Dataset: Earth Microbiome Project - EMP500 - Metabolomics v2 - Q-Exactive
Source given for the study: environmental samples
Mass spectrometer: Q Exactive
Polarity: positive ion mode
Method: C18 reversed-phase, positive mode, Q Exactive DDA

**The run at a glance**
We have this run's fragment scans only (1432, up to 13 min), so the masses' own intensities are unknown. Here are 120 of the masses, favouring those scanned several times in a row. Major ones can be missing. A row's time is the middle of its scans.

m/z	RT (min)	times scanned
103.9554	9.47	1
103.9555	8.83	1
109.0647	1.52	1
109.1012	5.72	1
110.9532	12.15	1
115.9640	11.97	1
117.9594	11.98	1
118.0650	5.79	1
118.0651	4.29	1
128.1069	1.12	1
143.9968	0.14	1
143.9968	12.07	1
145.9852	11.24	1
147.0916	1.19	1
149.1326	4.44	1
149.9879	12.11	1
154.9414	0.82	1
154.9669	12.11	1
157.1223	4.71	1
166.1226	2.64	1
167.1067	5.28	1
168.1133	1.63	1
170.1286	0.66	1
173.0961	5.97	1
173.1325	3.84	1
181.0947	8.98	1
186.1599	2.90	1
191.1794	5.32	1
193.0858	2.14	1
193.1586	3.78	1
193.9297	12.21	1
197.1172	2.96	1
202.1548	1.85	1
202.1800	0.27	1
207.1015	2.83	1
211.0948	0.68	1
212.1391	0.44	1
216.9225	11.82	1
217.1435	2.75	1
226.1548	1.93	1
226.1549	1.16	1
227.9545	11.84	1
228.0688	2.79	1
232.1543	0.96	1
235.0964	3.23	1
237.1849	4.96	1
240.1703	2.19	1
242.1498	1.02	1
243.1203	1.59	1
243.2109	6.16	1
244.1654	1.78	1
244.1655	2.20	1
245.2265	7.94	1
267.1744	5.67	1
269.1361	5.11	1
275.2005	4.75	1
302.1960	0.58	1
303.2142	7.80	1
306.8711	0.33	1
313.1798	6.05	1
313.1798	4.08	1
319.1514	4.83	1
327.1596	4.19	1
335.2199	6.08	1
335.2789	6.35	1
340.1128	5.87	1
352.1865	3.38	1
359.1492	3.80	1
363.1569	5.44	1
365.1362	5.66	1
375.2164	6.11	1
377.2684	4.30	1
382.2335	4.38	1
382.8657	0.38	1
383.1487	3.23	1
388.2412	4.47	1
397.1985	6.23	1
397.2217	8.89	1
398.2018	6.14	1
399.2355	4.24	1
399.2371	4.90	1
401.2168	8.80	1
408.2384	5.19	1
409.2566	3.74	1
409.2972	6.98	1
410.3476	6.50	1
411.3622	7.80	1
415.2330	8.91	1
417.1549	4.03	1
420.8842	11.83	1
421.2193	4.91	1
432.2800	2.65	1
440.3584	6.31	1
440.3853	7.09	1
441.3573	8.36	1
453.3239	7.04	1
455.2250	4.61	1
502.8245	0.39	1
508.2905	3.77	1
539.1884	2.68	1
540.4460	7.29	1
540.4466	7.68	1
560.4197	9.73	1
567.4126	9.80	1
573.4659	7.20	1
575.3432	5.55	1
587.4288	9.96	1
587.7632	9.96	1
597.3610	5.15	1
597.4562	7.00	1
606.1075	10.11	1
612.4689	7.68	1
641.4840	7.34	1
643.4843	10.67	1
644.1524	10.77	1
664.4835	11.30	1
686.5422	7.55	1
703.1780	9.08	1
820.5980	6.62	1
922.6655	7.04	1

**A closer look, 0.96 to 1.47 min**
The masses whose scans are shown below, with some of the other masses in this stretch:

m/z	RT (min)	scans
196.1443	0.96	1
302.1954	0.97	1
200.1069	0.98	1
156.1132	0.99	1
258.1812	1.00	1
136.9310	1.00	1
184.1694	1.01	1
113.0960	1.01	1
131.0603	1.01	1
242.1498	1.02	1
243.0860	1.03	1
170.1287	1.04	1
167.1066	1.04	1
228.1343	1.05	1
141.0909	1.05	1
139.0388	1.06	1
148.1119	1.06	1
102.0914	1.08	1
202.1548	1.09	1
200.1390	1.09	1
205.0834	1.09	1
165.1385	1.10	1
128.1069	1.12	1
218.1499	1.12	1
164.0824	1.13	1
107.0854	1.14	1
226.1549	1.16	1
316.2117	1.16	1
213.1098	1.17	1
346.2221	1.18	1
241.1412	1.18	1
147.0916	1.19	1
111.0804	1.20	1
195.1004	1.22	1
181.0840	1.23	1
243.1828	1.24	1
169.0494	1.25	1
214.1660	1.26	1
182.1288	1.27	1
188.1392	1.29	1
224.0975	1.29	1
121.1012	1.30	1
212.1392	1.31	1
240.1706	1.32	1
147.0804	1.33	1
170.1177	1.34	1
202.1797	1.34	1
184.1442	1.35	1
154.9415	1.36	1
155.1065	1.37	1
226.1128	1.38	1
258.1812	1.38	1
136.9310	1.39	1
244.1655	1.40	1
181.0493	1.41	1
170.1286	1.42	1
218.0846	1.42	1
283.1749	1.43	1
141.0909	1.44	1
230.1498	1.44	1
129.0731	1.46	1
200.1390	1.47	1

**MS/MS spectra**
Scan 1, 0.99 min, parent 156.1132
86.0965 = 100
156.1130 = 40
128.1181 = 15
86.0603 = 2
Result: Ion C7H14N3O+, likely [M+H]+ of C7H13N3O; structure open.
Possible structures for C7H13N3O [M+H]+ (probability): 2-amino-4-butyl-1,4-dihydroimidazol-5-one, CCCCC1N=C(N)NC1=O: 15%; 2-amino-4,4-diethyl-1H-imidazol-5-one, CCC1(CC)N=C(N)NC1=O: 10%; 2-amino-4-(2-methylpropyl)-1,4-dihydroimidazol-5-one, CC(C)CC1N=C(N)NC1=O: 5%; something else: 70%
Fragment ions: m/z 86.0965 C5H12N+ loss of C2H2N2O; m/z 128.1181 C6H14N3+ loss of CO; m/z 156.1130 precursor

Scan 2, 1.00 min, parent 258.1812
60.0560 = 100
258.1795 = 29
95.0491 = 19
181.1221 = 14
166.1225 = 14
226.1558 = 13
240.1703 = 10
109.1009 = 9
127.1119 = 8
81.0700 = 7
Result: Ion formula probably C12H24N3O3+.
Fragment ions: m/z 81.0700 C6H9+ loss of C6H15N3O3; m/z 95.0491 C6H7O+ loss of C6H17N3O2; m/z 109.1009 C8H13+ loss of C4H11N3O3; m/z 127.1119 C8H15O+ loss of C4H9N3O2; m/z 166.1225 C10H16NO+ loss of C2H8N2O2; m/z 181.1221 C11H17O2+ loss of CH7N3O; m/z 226.1558 C11H20N3O2+ loss of CH4O; m/z 240.1703 C12H22N3O2+ loss of H2O; m/z 258.1795 precursor

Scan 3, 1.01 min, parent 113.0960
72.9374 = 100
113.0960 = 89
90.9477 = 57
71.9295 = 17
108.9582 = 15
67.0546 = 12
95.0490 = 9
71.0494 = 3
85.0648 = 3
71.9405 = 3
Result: Ion formula probably C7H13O+. Some main peaks are unassigned, so the spectrum may be mixed.

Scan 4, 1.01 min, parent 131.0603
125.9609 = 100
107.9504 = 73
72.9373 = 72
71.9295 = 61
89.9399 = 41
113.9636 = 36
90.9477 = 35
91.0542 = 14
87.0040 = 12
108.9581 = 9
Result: Ion formula C8H7N2+; adduct and structure open. A better scan would help confirm this. Some main peaks are unassigned, so the spectrum may be mixed.

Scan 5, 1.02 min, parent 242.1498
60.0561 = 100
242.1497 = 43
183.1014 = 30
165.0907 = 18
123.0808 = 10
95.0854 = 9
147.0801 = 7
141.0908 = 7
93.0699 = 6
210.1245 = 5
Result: Ion C11H20N3O3+, likely [M+H]+ of C11H19N3O3; structure open.
Fragment ions: m/z 93.0699 C7H9+ loss of C4H11N3O3; m/z 95.0854 C7H11+ loss of C4H9N3O3; m/z 123.0808 C8H11O+ loss of C3H9N3O2; m/z 141.0908 C8H13O2+ loss of C3H7N3O; m/z 147.0801 C10H11O+; m/z 165.0907 C10H13O2+ loss of CH7N3O; m/z 183.1014 C10H15O3+ loss of CH5N3; m/z 210.1245 C10H16N3O2+ loss of CH4O; m/z 242.1497 precursor

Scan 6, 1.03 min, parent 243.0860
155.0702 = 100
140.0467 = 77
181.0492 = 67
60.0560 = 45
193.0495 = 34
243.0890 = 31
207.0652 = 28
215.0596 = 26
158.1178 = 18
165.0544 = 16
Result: Ion C11H15O6+, likely [M+H]+ of C11H14O6; structure open. Likely class: Organooxygen compounds.
Possible structures for C11H14O6 [M+H]+ (probability): 2,3-dihydroxy-1-(4-hydroxy-3,5-dimethoxyphenyl)propan-1-one, COc1cc(C(=O)C(O)CO)cc(OC)c1O: 48%; methyl 2-hydroxy-2-(4-hydroxy-3,5-dimethoxyphenyl)acetate, COC(=O)C(O)c1cc(OC)c(O)c(OC)c1: 4%; something else: 48%
Fragment ions: m/z 140.0467 C7H8O3+•; m/z 155.0702 C8H11O3+ loss of C3H4O3; m/z 165.0544 C9H9O3+ loss of C2H6O3; m/z 181.0492 C9H9O4+ loss of C2H6O2; m/z 193.0495 C10H9O4+; m/z 207.0652 C11H11O4+ loss of 2 H2O; m/z 243.0890 precursor

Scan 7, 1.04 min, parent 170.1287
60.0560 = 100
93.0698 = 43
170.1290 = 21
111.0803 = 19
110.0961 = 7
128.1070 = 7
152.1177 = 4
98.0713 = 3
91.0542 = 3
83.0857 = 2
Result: Ion formula C8H16N3O+; adduct and structure open.
Fragment ions: m/z 93.0698 C7H9+ loss of CH7N3O; m/z 110.0961 C7H12N+ loss of CH4N2O; m/z 111.0803 C7H11O+ loss of CH5N3; m/z 128.1070 C7H14NO+ loss of CH2N2; m/z 170.1290 precursor

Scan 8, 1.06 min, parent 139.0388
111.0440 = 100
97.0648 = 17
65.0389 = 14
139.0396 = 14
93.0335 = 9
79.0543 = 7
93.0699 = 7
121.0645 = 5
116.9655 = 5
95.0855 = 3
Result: Ion C7H7O3+, likely [M+H]+ of C7H6O3; structure open.
Possible structures for C7H6O3 [M+H]+ (probability): 3,4-Dihydroxybenzaldehyde, O=Cc1ccc(O)c(O)c1: 38%; 2,5-Dihydroxybenzaldehyde, O=Cc1cc(O)ccc1O: 11%; 2,3-Dihydroxybenzaldehyde, O=Cc1cccc(O)c1O: 10%; 3,5-Dihydroxybenzaldehyde, O=Cc1cc(O)cc(O)c1: 4%; something else: 37%
Fragment ions: m/z 65.0389 C5H5+ loss of C2H2O3; m/z 93.0335 C6H5O+ loss of CH2O2; m/z 111.0440 C6H7O2+ loss of CO; m/z 139.0396 precursor

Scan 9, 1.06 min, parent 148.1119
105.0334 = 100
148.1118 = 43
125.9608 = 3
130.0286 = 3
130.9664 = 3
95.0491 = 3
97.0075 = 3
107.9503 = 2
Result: Ion formula C10H14N+; adduct and structure open. Another ion of the same compound would help confirm this. Some main peaks are unassigned, so the spectrum may be mixed.

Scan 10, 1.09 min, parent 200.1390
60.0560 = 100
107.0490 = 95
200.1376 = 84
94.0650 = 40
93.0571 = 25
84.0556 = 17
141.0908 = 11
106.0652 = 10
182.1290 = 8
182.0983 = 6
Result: Ion formula probably C9H18N3O2+. A better scan would help confirm this.
Fragment ions: m/z 84.0556 C3H6N3+ loss of C6H12O2; m/z 93.0571 C6H7N+•; m/z 94.0650 C6H8N+ loss of C3H10N2O2; m/z 106.0652 C7H8N+; m/z 107.0490 C7H7O+; m/z 141.0908 C8H13O2+ loss of CH5N3; m/z 182.1290 C9H16N3O+ loss of H2O; m/z 200.1376 precursor

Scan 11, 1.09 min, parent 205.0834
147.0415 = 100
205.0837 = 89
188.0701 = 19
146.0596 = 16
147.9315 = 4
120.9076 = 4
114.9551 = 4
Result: Ion formula probably C10H14NaO3+. A better scan would help confirm this.
Fragment ions: m/z 147.0415 C7H8NaO2+ loss of C3H6O; m/z 205.0837 precursor

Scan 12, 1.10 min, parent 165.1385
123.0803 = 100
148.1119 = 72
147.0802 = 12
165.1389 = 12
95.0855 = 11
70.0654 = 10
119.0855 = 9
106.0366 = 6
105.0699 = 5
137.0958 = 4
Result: Ion C10H17N2+, likely [M+H]+ of C10H16N2; structure open. Some main peaks are unassigned, so the spectrum may be mixed.

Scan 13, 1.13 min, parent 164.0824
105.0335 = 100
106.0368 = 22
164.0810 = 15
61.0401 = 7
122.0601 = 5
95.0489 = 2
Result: Ion C8H10N3O+, likely [M+H]+ of C8H9N3O; structure open. Likely class: Benzene and substituted derivatives.
Possible structures for C8H9N3O [M+H]+ (probability): N-(diaminomethylidene)benzamide, NC(N)=NC(=O)c1ccccc1: 48%; something else: 52%
Fragment ions: m/z 105.0335 C7H5O+ loss of CH5N3; m/z 122.0601 C7H8NO+ loss of CH2N2; m/z 164.0810 precursor

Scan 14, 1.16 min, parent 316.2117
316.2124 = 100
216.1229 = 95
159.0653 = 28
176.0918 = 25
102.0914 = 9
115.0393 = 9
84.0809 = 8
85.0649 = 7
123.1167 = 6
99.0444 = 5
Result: [M+H]+ of C16H29NO5; best candidate, uncertain: COC(=O)CCC(=O)OCCN1C(C)(C)CC(O)CC1(C)C.
Possible structures for C16H29NO5 [M+H]+ (probability): COC(=O)CCC(=O)OCCN1C(C)(C)CC(O)CC1(C)C: 65%; C=C(CC(=O)OC)OOCCN1C(C)(C)CC(O)CC1(C)C: 6%; COC(=O)CCC(=O)OCCN1C(C)(C)CCC(O)C1(C)C: 3%; something else: 26%
Fragment ions: m/z 84.0809 C5H10N+; m/z 85.0649 C5H9O+; m/z 99.0444 C5H7O2+; m/z 102.0914 C5H12NO+; m/z 115.0393 C5H7O3+; m/z 123.1167 C9H15+ loss of C7H15NO5; m/z 159.0653 C7H11O4+ loss of C9H19NO; m/z 176.0918 C7H14NO4+ loss of C9H16O; m/z 216.1229 C10H18NO4+ loss of C6H12O; m/z 316.2124 precursor

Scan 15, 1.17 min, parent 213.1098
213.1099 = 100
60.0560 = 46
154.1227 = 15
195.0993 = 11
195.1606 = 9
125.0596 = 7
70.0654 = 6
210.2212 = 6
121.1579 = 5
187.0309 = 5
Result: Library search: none. No confident formula. Precursor loses H2O to 195.0993. Low-mass fragments fit 70.0654 C4H8N+.

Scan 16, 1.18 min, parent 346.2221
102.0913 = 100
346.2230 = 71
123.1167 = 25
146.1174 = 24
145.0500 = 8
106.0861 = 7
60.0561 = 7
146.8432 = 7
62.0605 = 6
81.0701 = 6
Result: Ion C17H32NO6+, likely [M+H]+ of C17H31NO6; structure open.
Possible structures for C17H31NO6 [M+H]+ (probability): CC1(C)CC(OC(=O)CCC(=O)OCCO)CC(C)(C)N1CCO (in silico): 16%; CC1(C)CC(OCCOC(=O)CCC(=O)O)CC(C)(C)N1CCO (in silico): 5%; something else: 79%
Fragment ions: m/z 62.0605 C2H8NO+; m/z 81.0701 C6H9+; m/z 102.0913 C5H12NO+; m/z 106.0861 C4H12NO2+; m/z 123.1167 C9H15+; m/z 145.0500 C6H9O4+; m/z 146.1174 C7H16NO2+; m/z 346.2230 precursor

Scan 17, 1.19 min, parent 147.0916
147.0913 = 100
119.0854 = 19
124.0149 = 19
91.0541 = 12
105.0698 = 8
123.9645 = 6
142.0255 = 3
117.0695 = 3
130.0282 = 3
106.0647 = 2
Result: Ion C9H11N2+, likely [M+H]+ of C9H10N2; structure open.

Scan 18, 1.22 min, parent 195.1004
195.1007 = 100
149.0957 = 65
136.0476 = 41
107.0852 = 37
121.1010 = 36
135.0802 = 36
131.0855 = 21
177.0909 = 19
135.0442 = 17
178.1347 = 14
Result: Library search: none. No confident formula. Precursor loses CH2O2 to 149.0957, C2H4O2 to 135.0802, CH2O2 + H2O to 131.0855, C2H2O3 to 121.1010. Low-mass fragments fit 149.0957 C10H13O+, 135.0802 C9H11O+, 131.0855 C10H11+, 121.1010 C9H13+, 107.0852 C8H11+.

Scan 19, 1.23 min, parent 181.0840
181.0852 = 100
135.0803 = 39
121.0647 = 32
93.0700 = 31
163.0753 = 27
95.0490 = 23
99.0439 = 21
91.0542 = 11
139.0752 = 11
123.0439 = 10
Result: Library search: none. No confident formula. Low-mass fragments fit 135.0803 C9H11O+, 123.0439 C7H7O2+, 121.0647 C8H9O+, 99.0439 C5H7O2+, 95.0490 C6H7O+, 91.0542 C7H7+. Often a marker: 91.0542 (benzyl or tropylium); isomers are possible.

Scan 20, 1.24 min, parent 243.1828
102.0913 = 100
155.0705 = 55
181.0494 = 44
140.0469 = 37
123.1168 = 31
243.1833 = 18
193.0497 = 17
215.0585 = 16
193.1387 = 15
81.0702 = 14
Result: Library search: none. No confident formula. Low-mass fragments fit 123.1168 C9H15+, 102.0913 C5H12NO+, 81.0702 C6H9+.

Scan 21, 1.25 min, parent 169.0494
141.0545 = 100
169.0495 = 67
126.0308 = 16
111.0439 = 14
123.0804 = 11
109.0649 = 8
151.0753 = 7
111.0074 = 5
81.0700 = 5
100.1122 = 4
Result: [M+H]+ of C8H8O4; best candidate, uncertain: 2,6-Dimethoxyquinone, COC1=CC(=O)C=C(OC)C1=O. Likely class: Organooxygen compounds.
Possible structures for C8H8O4 [M+H]+ (probability): 2,6-Dimethoxyquinone, COC1=CC(=O)C=C(OC)C1=O: 67%; 2,5-Dimethoxy-1,4-benzoquinone, COC1=CC(=O)C(OC)=CC1=O: 8%; 4,5-dimethoxycyclohexa-3,5-diene-1,2-dione, COC1=CC(=O)C(=O)C=C1OC: 7%; 3,5-dimethoxycyclohexa-3,5-diene-1,2-dione, COC1=CC(=O)C(=O)C(OC)=C1: 3%; something else: 15%
Fragment ions: m/z 81.0700 C6H9+ loss of C2O4; m/z 111.0074 C5H3O3+ loss of C3H6O; m/z 111.0439 C6H7O2+ loss of C2H2O2; m/z 126.0308 C6H6O3+•; m/z 141.0545 C7H9O3+ loss of CO; m/z 169.0495 precursor

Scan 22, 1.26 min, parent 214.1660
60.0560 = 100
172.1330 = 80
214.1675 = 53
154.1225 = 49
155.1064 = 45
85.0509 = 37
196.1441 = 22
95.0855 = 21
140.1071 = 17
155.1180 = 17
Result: Ion formula probably C9H20N5O+.

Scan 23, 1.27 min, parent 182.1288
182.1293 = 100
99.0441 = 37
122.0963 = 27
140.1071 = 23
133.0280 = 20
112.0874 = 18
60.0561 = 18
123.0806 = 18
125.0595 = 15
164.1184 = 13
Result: Ion formula probably C9H16N3O+.
Possible structures for C9H15N3O [M+H]+ (probability): 2-amino-6-(3-methylbutyl)pyrimidin-4(3H)-one, CC(C)CCc1cc(=O)[nH]c(N)n1: 24%; 2-amino-4-pentyl-1H-pyrimidin-6-one, CCCCCc1cc(=O)[nH]c(N)n1: 6%; something else: 70%
Fragment ions: m/z 112.0874 C5H10N3+ loss of C4H6O; m/z 122.0963 C8H12N+ loss of CH4N2O; m/z 123.0806 C8H11O+ loss of CH5N3; m/z 140.1071 C8H14NO+ loss of CH2N2; m/z 164.1184 C9H14N3+ loss of H2O; m/z 182.1293 precursor

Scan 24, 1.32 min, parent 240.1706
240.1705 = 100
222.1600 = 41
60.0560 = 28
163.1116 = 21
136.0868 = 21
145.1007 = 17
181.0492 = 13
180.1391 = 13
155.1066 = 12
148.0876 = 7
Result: Ion formula C12H22N3O2+; adduct and structure open.
Fragment ions: m/z 136.0868 C7H10N3+ loss of C5H12O2; m/z 145.1007 C11H13+; m/z 148.0876 C10H12O+•; m/z 155.1066 C9H15O2+ loss of C3H7N3; m/z 163.1116 C11H15O+ loss of CH7N3O; m/z 180.1391 C11H18NO+ loss of CH4N2O; m/z 222.1600 C12H20N3O+ loss of H2O; m/z 240.1705 precursor

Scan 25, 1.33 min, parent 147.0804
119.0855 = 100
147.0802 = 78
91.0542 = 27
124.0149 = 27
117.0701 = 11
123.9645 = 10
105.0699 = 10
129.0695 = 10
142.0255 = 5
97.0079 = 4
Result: Ion formula C10H11O+; adduct and structure open.
Fragment ions: m/z 91.0542 C7H7+ loss of C3H4O; m/z 105.0699 C8H9+ loss of C2H2O; m/z 117.0701 C9H9+ loss of CH2O; m/z 119.0855 C9H11+ loss of CO; m/z 129.0695 C10H9+ loss of H2O; m/z 147.0802 precursor

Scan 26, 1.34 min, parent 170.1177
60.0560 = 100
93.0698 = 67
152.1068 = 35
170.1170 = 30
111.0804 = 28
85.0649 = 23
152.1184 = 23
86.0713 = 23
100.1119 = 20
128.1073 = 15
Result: Ion formula probably C9H16NO2+.
Fragment ions: m/z 85.0649 C5H9O+ loss of C4H7NO; m/z 93.0698 C7H9+ loss of C2H7NO2; m/z 100.1119 C6H14N+ loss of C3H2O2; m/z 111.0804 C7H11O+ loss of C2H5NO; m/z 128.1073 C7H14NO+ loss of C2H2O; m/z 152.1068 C9H14NO+ loss of H2O; m/z 170.1170 precursor

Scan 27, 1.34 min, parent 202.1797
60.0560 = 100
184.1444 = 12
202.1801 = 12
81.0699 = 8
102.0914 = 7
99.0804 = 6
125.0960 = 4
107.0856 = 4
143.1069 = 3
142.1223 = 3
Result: Ion formula probably C11H24NO2+.
Fragment ions: m/z 81.0699 C6H9+; m/z 99.0804 C6H11O+ loss of C5H13NO; m/z 102.0914 C5H12NO+ loss of C6H12O; m/z 125.0960 C8H13O+; m/z 202.1801 precursor

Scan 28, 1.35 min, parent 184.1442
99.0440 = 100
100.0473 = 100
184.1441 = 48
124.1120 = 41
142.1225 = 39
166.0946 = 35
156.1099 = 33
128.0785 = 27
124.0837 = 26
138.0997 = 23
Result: Ion formula C9H18N3O+; adduct and structure open. Another ion of the same compound would help confirm this.

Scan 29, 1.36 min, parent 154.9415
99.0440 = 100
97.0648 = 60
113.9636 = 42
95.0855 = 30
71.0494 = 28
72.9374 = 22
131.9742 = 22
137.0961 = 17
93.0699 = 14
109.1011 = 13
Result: Likely inorganic or metal-containing ion. A better scan would help confirm this.

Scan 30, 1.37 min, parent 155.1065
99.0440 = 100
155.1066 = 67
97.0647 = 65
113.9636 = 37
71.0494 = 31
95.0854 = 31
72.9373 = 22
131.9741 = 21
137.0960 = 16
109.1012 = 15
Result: Ion C9H15O2+, likely [M+H]+ of C9H14O2; structure open.
Fragment ions: m/z 71.0494 C4H7O+ loss of C5H8O; m/z 95.0854 C7H11+ loss of C2H4O2; m/z 97.0647 C6H9O+ loss of C3H6O; m/z 99.0440 C5H7O2+ loss of C4H8; m/z 109.1012 C8H13+ loss of CH2O2; m/z 137.0960 C9H13O+ loss of H2O; m/z 155.1066 precursor

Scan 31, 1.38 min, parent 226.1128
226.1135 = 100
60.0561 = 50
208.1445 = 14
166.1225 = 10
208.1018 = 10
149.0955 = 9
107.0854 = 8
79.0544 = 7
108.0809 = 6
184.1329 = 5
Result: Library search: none. No confident formula. Precursor loses H2O to 208.1018. Low-mass fragments fit 166.1225 C10H16NO+.

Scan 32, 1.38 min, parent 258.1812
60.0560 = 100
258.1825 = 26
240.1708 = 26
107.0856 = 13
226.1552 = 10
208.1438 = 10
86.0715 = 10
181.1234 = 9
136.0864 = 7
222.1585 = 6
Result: Ion formula probably C12H24N3O3+.
Fragment ions: m/z 86.0715 C3H8N3+ loss of C9H16O3; m/z 107.0856 C8H11+ loss of C4H13N3O3; m/z 136.0864 C7H10N3+; m/z 208.1438 C11H18N3O+; m/z 226.1552 C11H20N3O2+ loss of CH4O; m/z 240.1708 C12H22N3O2+ loss of H2O; m/z 258.1825 precursor

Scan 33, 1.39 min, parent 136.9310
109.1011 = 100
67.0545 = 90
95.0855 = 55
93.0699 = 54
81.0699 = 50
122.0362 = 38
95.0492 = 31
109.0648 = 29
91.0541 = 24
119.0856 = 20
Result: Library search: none. No confident formula.

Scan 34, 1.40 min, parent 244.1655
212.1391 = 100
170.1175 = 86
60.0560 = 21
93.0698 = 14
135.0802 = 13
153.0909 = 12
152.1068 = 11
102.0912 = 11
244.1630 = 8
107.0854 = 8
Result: Ion formula probably C11H22N3O3+.
Fragment ions: m/z 93.0698 C7H9+ loss of C4H13N3O3; m/z 102.0912 C5H12NO+ loss of C6H10N2O2; m/z 107.0854 C8H11+ loss of C3H11N3O3; m/z 135.0802 C9H11O+; m/z 152.1068 C9H14NO+ loss of C2H8N2O2; m/z 153.0909 C9H13O2+ loss of C2H9N3O; m/z 170.1175 C9H16NO2+ loss of C2H6N2O; m/z 212.1391 C10H18N3O2+ loss of CH4O; m/z 244.1630 precursor

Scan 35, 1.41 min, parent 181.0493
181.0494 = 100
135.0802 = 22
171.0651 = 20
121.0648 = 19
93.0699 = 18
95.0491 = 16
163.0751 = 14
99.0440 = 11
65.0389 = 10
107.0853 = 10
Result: Ion formula C9H9O4+; adduct and structure open.
Fragment ions: m/z 65.0389 C5H5+ loss of C4H4O4; m/z 93.0699 C7H9+ loss of C2O4; m/z 95.0491 C6H7O+ loss of C3H2O3; m/z 99.0440 C5H7O2+ loss of C4H2O2; m/z 181.0494 precursor

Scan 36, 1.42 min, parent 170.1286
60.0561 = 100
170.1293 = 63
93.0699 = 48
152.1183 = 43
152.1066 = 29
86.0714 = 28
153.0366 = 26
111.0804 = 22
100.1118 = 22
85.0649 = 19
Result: Ion formula probably C8H16N3O+.
Fragment ions: m/z 85.0649 C5H9O+ loss of C3H7N3; m/z 86.0714 C3H8N3+ loss of C5H8O; m/z 93.0699 C7H9+ loss of CH7N3O; m/z 100.1118 C6H14N+ loss of C2H2N2O; m/z 111.0804 C7H11O+ loss of CH5N3; m/z 152.1183 C8H14N3+ loss of H2O; m/z 170.1293 precursor

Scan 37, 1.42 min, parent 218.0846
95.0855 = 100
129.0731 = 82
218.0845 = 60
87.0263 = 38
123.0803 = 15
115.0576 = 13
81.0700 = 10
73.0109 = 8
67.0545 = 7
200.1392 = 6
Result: Ion formula C9H16NO3S+; adduct and structure open.
Fragment ions: m/z 67.0545 C5H7+ loss of C4H9NO3S; m/z 73.0109 C3H5S+ loss of C6H11NO3; m/z 81.0700 C6H9+ loss of C3H7NO3S; m/z 87.0263 C4H7S+ loss of C5H9NO3; m/z 95.0855 C7H11+ loss of C2H5NO3S; m/z 115.0576 C6H11S+ loss of C3H5NO3; m/z 123.0803 C8H11O+ loss of CH5NO2S; m/z 129.0731 C7H13S+ loss of C2H3NO3; m/z 218.0845 precursor

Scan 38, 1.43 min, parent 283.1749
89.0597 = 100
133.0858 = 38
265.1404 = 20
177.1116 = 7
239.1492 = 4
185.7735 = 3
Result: [M+H]+ of C12H26O7, probably Hexaethylene glycol, OCCOCCOCCOCCOCCOCCO. Likely class: Organooxygen compounds.
Possible structures for C12H26O7 [M+H]+ (probability): Hexaethylene glycol, OCCOCCOCCOCCOCCOCCO: 82%; something else: 18%
Fragment ions: m/z 89.0597 C4H9O2+ loss of C8H18O5; m/z 133.0858 C6H13O3+ loss of C6H14O4; m/z 177.1116 C8H17O4+ loss of C4H10O3

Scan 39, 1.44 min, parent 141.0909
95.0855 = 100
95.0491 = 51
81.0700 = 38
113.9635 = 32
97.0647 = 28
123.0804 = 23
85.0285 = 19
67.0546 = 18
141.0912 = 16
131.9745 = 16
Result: Ion C8H13O2+, likely [M+H]+ of C8H12O2; structure open.
Fragment ions: m/z 67.0546 C5H7+ loss of C3H6O2; m/z 81.0700 C6H9+ loss of C2H4O2; m/z 85.0285 C4H5O2+ loss of C4H8; m/z 95.0491 C6H7O+ loss of C2H6O; m/z 95.0855 C7H11+ loss of CH2O2; m/z 97.0647 C6H9O+ loss of C2H4O; m/z 123.0804 C8H11O+ loss of H2O; m/z 141.0912 precursor

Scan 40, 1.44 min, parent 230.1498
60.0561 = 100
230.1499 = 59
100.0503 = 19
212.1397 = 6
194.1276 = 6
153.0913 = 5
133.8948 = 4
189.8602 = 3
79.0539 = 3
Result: Ion C10H20N3O3+, likely [M+H]+ of C10H19N3O3; structure open.
Possible structures for C10H19N3O3 [M+H]+ (probability): N=C(N)NC(=O)CCCCCCCC(=O)O (in silico): 15%; something else: 85%
Fragment ions: m/z 100.0503 C3H6N3O+ loss of C7H14O2; m/z 153.0913 C9H13O2+ loss of CH7N3O; m/z 212.1397 C10H18N3O2+ loss of H2O; m/z 230.1499 precursor

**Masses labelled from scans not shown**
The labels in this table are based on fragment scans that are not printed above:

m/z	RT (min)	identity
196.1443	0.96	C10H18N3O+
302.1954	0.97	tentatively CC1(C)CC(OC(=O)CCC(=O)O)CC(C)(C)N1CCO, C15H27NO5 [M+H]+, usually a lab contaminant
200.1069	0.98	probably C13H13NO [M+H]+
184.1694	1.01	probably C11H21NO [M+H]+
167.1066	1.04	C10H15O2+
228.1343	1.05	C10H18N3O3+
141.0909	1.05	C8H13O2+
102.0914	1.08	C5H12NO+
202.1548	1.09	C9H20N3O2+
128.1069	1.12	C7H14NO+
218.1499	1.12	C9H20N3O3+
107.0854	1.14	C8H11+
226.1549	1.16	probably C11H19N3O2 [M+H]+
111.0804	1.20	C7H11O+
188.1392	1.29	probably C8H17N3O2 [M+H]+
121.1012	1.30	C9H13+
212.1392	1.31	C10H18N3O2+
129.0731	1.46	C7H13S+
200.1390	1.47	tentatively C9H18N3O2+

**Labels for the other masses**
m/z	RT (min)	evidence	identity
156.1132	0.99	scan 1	probably C7H13N3O [M+H]+
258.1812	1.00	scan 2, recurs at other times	tentatively C12H24N3O3+ (perhaps background, or a peak's tail)
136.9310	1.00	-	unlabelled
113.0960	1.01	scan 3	tentatively C7H13O+ (the spectrum may be mixed)
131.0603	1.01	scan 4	probably C8H7N2+ (the spectrum may be mixed)
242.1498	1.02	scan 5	probably C11H19N3O3 [M+H]+
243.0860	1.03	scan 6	probably C11H14O6 [M+H]+
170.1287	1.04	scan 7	C8H16N3O+
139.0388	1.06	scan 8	probably C7H6O3 [M+H]+
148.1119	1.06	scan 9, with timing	probably [M+H-NH3]+ of the molecule that gives 165.1385 (C10H16N2)
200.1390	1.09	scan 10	tentatively C9H18N3O2+
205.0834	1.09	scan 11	tentatively C10H14NaO3+
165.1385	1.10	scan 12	probably C10H16N2 [M+H]+ (the spectrum may be mixed)
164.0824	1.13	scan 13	probably C8H9N3O [M+H]+
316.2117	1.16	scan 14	tentatively COC(=O)CCC(=O)OCCN1C(C)(C)CC(O)CC1(C)C, C16H29NO5 [M+H]+, usually a lab contaminant
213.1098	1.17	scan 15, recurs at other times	unlabelled (perhaps background, or a peak's tail)
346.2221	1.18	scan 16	probably C17H31NO6 [M+H]+
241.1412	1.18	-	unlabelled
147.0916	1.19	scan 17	probably C9H10N2 [M+H]+
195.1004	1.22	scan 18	unlabelled
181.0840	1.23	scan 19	unlabelled
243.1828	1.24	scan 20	unlabelled
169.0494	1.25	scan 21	tentatively 2,6-Dimethoxyquinone, C8H8O4 [M+H]+
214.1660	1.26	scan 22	tentatively C9H20N5O+
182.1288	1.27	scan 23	tentatively C9H16N3O+
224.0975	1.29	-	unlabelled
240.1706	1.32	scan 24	C12H22N3O2+
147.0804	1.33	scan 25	C10H11O+
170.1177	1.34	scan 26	tentatively C9H16NO2+
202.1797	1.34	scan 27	tentatively C11H24NO2+
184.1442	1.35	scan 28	probably C9H18N3O+
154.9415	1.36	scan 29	probably an inorganic or metal-containing ion
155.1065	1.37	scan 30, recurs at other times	probably C9H14O2 [M+H]+ (perhaps background, or a peak's tail)
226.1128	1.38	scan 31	unlabelled
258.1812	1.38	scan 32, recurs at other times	tentatively C12H24N3O3+ (perhaps background, or a peak's tail)
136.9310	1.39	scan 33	unlabelled
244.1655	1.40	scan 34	tentatively C11H22N3O3+
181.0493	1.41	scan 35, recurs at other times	C9H9O4+ (perhaps background, or a peak's tail)
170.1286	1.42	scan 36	tentatively C8H16N3O+
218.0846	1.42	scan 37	C9H16NO3S+
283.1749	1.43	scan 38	likely Hexaethylene glycol, C12H26O7 [M+H]+, usually a lab contaminant
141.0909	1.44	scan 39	probably C8H12O2 [M+H]+
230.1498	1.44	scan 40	probably C10H19N3O3 [M+H]+

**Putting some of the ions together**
- At 1.10 min, 2 masses probably come from one molecule, C10H16N2: 165.1385 [M+H]+ and 148.1119 [M+H-NH3]+.